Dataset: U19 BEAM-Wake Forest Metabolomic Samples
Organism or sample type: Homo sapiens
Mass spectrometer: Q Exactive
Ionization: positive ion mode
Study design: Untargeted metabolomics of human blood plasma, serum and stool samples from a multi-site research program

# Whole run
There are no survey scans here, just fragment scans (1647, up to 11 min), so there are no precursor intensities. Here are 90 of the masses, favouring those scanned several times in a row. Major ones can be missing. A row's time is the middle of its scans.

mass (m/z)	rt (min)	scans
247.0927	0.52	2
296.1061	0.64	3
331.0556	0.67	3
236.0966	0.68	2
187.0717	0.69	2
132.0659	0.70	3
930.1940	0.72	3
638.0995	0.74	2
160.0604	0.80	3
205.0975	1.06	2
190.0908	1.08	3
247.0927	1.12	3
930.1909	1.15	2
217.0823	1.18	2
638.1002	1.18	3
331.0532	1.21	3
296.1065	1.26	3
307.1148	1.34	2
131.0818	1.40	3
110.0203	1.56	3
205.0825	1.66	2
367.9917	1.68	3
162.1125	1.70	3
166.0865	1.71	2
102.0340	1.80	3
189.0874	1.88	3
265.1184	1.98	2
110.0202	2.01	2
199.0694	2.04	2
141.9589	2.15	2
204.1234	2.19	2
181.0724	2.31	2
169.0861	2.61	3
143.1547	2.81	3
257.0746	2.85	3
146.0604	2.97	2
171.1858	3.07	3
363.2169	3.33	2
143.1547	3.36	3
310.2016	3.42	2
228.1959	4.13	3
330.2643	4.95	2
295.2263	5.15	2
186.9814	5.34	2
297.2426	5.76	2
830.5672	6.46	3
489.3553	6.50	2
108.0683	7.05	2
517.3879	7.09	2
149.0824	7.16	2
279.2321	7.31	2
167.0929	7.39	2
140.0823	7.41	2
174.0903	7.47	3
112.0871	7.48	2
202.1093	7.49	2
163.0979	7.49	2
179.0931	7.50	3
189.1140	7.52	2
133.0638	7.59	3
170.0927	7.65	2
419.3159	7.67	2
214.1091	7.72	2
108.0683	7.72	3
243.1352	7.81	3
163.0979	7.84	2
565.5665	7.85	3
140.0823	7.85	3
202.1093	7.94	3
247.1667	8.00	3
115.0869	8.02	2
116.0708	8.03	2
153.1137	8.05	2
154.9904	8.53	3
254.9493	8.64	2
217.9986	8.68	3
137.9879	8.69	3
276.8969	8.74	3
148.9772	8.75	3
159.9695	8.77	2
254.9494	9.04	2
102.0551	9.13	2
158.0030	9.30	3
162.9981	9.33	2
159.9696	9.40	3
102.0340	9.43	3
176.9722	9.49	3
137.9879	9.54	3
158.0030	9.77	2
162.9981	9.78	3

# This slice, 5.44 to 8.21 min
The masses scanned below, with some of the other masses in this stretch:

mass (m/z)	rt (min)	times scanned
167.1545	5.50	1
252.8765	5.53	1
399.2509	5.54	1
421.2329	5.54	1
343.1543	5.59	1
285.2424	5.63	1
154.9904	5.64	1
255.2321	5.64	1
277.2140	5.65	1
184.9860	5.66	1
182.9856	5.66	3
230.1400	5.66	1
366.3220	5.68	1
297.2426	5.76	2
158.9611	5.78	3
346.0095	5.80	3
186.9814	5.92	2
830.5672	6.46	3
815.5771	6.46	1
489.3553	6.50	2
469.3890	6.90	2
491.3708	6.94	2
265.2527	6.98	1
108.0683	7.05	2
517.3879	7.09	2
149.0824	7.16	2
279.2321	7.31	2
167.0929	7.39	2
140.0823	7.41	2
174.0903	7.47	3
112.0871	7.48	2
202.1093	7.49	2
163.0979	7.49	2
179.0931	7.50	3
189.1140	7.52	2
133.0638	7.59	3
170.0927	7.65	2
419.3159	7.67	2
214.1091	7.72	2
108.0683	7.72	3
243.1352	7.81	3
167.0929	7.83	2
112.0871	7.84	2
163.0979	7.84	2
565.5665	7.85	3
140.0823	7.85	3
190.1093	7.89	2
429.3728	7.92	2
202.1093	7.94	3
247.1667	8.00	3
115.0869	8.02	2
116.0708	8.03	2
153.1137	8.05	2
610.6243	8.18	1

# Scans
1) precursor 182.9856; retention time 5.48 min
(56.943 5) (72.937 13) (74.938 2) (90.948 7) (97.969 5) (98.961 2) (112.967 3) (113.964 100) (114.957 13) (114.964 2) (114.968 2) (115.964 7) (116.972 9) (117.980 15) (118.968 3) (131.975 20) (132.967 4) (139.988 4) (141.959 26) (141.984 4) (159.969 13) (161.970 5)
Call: Likely inorganic or metal-containing ion. (p = 0.80)

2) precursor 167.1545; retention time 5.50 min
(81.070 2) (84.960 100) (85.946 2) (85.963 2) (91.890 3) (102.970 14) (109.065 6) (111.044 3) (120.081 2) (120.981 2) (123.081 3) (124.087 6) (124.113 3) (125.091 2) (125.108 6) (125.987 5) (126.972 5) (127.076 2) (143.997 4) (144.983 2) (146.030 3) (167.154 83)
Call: Ion formula probably C10H19N2+. The call may need more than this one scan. Some main peaks are unassigned, so the spectrum may be mixed.

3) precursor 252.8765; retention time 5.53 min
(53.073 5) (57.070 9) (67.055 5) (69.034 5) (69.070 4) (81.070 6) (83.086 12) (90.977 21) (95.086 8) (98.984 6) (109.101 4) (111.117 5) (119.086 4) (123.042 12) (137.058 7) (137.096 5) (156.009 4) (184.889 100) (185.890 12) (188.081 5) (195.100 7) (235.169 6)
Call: Likely inorganic or metal-containing ion. (p = 0.80)

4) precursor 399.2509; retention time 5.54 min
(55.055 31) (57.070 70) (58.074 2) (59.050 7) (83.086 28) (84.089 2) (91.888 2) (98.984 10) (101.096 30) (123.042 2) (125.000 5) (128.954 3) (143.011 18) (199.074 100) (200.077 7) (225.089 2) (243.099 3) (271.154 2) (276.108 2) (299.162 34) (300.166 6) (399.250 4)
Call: Best structure, with high confidence: Tri(butoxyethyl)phosphate, CCCCOCCOP(=O)(OCCOCCCC)OCCOCCCC (C18H39O7P, [M+H]+). (p = 0.97). Likely class: Organic phosphoric acids and derivatives.
Ranked candidates for C18H39O7P [M+H]+: 97% Tri(butoxyethyl)phosphate, CCCCOCCOP(=O)(OCCOCCCC)OCCOCCCC; 3% other
Peak assignments: 399.250 C18H40O7P+ precursor; 299.162 C12H28O6P+ from *OP(=O)(OCCOCCCC)OCCOCCCC; 199.074 C6H16O5P+; 143.011 C2H8O5P+; 125.000 C2H6O4P+; 101.096 C6H13O+ from *CCOCCCC; 98.984 H4O4P+; 83.086 C6H11+; 59.050 C3H7O+; 57.070 C4H9+ from *CCCC; 55.055 C4H7+

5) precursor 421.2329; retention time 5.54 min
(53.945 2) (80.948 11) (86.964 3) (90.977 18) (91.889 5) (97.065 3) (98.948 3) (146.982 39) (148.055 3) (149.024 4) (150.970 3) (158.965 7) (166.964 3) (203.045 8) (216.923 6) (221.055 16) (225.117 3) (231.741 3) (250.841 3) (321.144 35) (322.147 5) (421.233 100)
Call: Appears at about the same time as scan 4, and together they fit one molecule, C18H39O7P, as [M+H]+ there and [M+Na]+ here. [M+Na]+ of C18H39O7P, probably Tri(butoxyethyl)phosphate, CCCCOCCOP(=O)(OCCOCCCC)OCCOCCCC. (p = 0.82). Likely class: Organic phosphoric acids and derivatives. This scan alone may not settle the call.
Ranked candidates for C18H39O7P [M+Na]+: 82% Tri(butoxyethyl)phosphate, CCCCOCCOP(=O)(OCCOCCCC)OCCOCCCC; 18% other
Peak assignments: 421.233 C18H39NaO7P+ precursor; 321.144 C12H27NaO6P+; 221.055 C6H15NaO5P+; 203.045 C6H13NaO4P+; 146.982 C2H5NaO4P+; 97.065 C6H9O+

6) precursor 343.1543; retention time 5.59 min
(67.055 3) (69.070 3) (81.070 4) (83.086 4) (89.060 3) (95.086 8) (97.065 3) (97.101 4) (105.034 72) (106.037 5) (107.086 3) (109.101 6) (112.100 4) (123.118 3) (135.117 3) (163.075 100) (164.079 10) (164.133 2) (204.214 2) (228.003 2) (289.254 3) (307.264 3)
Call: Tentatively Di(propylene glycol) dibenzoate, CC(COCC(C)OC(=O)c1ccccc1)OC(=O)c1ccccc1 (C20H22O5, [M+H]+). (p = 0.59). Likely class: Benzene and substituted derivatives.
Ranked candidates for C20H22O5 [M+H]+: 59% Di(propylene glycol) dibenzoate, CC(COCC(C)OC(=O)c1ccccc1)OC(=O)c1ccccc1; 11% 2-(2-benzoyloxypropoxy)propyl benzoate, CC(COC(=O)c1ccccc1)OCC(C)OC(=O)c1ccccc1; 10% 3-(3-benzoyloxypropoxy)propyl benzoate, O=C(OCCCOCCCOC(=O)c1ccccc1)c1ccccc1; 9% 2-(1-benzoyloxypropan-2-yloxy)propyl benzoate, CC(COC(=O)c1ccccc1)OC(C)COC(=O)c1ccccc1; 11% other
Peak assignments: 163.075 C10H11O2+; 109.101 C8H13+; 105.034 C7H5O+; 95.086 C7H11+

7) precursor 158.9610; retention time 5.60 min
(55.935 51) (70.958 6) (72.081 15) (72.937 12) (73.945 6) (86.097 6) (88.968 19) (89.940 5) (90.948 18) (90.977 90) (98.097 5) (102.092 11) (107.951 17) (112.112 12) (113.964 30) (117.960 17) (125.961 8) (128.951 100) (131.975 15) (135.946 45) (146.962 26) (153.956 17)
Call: Likely inorganic or metal-containing ion. (p = 0.80)

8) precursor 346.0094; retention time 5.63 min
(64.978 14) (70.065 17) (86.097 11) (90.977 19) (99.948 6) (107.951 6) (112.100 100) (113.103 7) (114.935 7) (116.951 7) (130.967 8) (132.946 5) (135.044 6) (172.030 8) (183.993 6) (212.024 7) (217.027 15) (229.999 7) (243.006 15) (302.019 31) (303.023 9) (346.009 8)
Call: Probably not a sample metabolite as such: iron adduct ion, FeC10H14N2O8+. (p = 0.71)

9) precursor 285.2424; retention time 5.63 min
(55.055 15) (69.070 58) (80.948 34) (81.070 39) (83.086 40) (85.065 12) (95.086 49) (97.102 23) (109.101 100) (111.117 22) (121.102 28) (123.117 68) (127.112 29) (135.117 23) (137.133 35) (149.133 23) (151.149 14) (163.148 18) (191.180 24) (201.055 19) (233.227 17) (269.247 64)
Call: Ion formula probably C17H33O3+. (p = 0.87).
Peak assignments: 191.180 C14H23+; 151.149 C11H19+; 149.133 C11H17+; 137.133 C10H17+; 135.117 C10H15+; 127.112 C8H15O+; 123.117 C9H15+; 121.102 C9H13+; 111.117 C8H15+; 109.101 C8H13+; 97.102 C7H13+; 95.086 C7H11+; 85.065 C5H9O+; 83.086 C6H11+; 81.070 C6H9+; 69.070 C5H9+; 55.055 C4H7+

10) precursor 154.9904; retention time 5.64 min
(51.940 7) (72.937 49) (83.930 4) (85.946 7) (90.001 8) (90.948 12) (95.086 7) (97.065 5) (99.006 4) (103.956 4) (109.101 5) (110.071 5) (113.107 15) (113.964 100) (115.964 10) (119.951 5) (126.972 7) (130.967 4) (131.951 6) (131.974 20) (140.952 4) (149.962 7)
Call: Probably not a sample metabolite as such: iron adduct ion, FeC4H7N2O+. (p = 0.94)

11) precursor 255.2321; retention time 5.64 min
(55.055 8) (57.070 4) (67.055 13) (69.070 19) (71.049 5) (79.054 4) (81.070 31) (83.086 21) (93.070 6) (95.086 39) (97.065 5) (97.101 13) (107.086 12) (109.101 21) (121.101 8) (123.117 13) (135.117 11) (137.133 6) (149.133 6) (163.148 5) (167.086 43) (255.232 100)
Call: Ion formula C16H31O2+; adduct and structure open. (p = 1.00).
Peak assignments: 255.232 C16H31O2+ precursor; 137.133 C10H17+; 135.117 C10H15+; 123.117 C9H15+; 121.101 C9H13+; 109.101 C8H13+; 107.086 C8H11+; 97.101 C7H13+; 97.065 C6H9O+; 95.086 C7H11+; 93.070 C7H9+; 83.086 C6H11+; 81.070 C6H9+; 79.054 C6H7+; 71.049 C4H7O+; 69.070 C5H9+; 67.055 C5H7+; 57.070 C4H9+; 55.055 C4H7+

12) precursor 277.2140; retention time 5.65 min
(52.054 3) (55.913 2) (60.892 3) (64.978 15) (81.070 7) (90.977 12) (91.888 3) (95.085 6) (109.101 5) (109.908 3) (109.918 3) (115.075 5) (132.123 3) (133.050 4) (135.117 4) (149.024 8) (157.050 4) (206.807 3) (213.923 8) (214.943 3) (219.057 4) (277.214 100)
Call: Ion formula C16H30NaO2+; adduct and structure open. Another ion of the same compound would help confirm this.

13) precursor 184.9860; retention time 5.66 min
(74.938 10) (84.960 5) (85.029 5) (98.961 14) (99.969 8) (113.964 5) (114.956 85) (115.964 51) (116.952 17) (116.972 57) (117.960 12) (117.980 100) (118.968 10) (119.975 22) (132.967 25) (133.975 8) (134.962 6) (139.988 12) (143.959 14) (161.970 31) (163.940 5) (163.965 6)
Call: Likely inorganic or metal-containing ion. (p = 0.80)

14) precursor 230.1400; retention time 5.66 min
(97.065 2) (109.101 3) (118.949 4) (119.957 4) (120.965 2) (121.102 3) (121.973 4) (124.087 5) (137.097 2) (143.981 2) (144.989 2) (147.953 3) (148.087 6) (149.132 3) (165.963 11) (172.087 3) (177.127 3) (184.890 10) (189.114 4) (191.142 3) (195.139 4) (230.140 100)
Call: Ion formula probably C12H16N5+. This scan alone may not settle the call.

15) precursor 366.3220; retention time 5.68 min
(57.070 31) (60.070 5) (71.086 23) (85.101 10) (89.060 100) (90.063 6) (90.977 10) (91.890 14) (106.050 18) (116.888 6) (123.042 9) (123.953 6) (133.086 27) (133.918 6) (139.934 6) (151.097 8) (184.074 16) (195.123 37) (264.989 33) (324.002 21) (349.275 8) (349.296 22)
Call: [M+NH4]+ of C19H40O5; a weak lead is 2-[2-[2-(2-undecoxyethoxy)ethoxy]ethoxy]ethanol, CCCCCCCCCCCOCCOCCOCCOCCO or something close to it. (p = 0.60). Likely class: Organooxygen compounds.
Peak assignments: 349.296 C19H41O5+ (loss of NH3); 195.123 C8H19O5+; 151.097 C6H15O4+; 85.101 C6H13+; 71.086 C5H11+; 57.070 C4H9+

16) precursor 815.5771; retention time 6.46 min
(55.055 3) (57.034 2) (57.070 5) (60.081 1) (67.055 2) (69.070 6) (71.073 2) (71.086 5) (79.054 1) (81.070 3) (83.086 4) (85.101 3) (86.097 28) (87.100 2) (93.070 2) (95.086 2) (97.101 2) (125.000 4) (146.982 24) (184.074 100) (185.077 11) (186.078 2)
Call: Small ions: 86.097 C5H12N+, 69.070 C5H9+, 57.070 C4H9+.

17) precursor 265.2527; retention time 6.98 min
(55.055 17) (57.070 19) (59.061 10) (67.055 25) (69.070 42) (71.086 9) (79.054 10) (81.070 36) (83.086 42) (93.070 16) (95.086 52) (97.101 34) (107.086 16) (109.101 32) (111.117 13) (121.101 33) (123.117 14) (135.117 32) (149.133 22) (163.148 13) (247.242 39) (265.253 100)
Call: Lipid FA 18:1 (C18H34O2, [M+H-H2O]+), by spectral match.
Peak assignments: 265.253 C18H33O+ precursor; 247.242 C18H31+ (loss of H2O); 163.148 C12H19+; 149.133 C11H17+; 135.117 C10H15+; 123.117 C9H15+; 121.101 C9H13+; 111.117 C8H15+; 109.101 C8H13+; 107.086 C8H11+; 97.101 C7H13+; 95.086 C7H11+; 93.070 C7H9+; 83.086 C6H11+; 81.070 C6H9+; 79.054 C6H7+; 71.086 C5H11+; 69.070 C5H9+; 67.055 C5H7+; 57.070 C4H9+; 55.055 C4H7+

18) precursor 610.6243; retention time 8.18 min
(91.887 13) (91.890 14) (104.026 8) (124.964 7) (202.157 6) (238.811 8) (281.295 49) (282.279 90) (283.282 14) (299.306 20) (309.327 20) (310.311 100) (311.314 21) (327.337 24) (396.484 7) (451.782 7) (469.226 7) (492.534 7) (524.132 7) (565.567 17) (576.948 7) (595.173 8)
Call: Ion formula probably C38H80N3O2+. Another ion of the same compound would help confirm this. (p = 0.78).
Peak assignments: 565.567 C36H73N2O2+ (loss of C2H7N); 327.337 C20H43N2O+; 310.311 C20H40NO+; 309.327 C20H41N2+; 299.306 C18H39N2O+; 282.279 C18H36NO+; 281.295 C18H37N2+

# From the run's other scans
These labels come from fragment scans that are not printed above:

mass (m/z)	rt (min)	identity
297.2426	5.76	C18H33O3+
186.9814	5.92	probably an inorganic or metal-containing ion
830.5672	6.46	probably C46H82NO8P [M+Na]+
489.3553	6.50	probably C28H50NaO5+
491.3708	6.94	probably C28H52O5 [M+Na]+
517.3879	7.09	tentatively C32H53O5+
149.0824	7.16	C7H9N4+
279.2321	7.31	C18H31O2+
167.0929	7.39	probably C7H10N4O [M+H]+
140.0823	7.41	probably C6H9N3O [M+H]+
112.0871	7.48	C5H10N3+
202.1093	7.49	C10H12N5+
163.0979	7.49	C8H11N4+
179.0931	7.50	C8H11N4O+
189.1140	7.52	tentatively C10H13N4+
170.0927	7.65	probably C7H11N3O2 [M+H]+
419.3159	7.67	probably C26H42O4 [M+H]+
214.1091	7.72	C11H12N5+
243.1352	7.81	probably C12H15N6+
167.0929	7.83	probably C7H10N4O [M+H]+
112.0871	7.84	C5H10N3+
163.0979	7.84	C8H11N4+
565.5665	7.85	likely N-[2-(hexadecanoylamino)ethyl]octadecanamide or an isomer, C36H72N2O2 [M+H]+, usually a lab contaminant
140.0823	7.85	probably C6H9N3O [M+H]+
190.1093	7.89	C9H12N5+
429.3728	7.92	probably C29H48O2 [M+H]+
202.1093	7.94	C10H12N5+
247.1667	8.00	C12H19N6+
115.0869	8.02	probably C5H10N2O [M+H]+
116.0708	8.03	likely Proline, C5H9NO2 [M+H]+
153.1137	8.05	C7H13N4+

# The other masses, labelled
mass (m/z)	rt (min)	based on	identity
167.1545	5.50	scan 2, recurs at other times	tentatively C10H19N2+ (the spectrum may be mixed) (perhaps background, or a peak's tail)
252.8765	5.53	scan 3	probably an inorganic or metal-containing ion
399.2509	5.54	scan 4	Tri(butoxyethyl)phosphate, C18H39O7P [M+H]+, usually a lab contaminant
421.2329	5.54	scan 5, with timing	probably [M+Na]+ of the molecule that gives 399.2509 (Tri(butoxyethyl)phosphate), usually a lab contaminant
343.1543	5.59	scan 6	tentatively Di(propylene glycol) dibenzoate, C20H22O5 [M+H]+, usually a lab contaminant
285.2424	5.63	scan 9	tentatively C17H33O3+
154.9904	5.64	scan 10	probably an iron adduct ion
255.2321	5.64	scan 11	C16H31O2+
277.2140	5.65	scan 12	probably C16H30NaO2+
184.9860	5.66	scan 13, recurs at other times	probably an inorganic or metal-containing ion (perhaps background, or a peak's tail)
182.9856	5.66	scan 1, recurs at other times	probably an inorganic or metal-containing ion (perhaps background, or a peak's tail)
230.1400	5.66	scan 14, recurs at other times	tentatively C12H16N5+ (perhaps background, or a peak's tail)
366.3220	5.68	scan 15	tentatively 2-[2-[2-(2-undecoxyethoxy)ethoxy]ethoxy]ethanol or an isomer, C19H40O5 [M+NH4]+, usually a lab contaminant
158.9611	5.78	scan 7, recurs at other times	probably an inorganic or metal-containing ion (perhaps background, or a peak's tail)
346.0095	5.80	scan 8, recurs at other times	probably an iron adduct ion (perhaps background, or a peak's tail)
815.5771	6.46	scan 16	unassigned
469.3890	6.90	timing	probably [M+H]+ of the molecule that gives 491.3708 (C28H52O5)
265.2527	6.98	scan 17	putatively FA 18:1, C18H34O2 [M+H-H2O]+
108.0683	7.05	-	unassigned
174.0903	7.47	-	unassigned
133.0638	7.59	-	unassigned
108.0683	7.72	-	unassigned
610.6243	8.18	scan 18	tentatively C38H80N3O2+

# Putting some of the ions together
- At 5.54 min, 2 masses probably come from one molecule, Tri(butoxyethyl)phosphate (C18H39O7P), usually a lab contaminant: 399.2509 [M+H]+ and 421.2329 [M+Na]+.
- At 6.94 min, 2 masses probably come from one molecule, C28H52O5: 491.3708 [M+Na]+ and 469.3890 [M+H]+.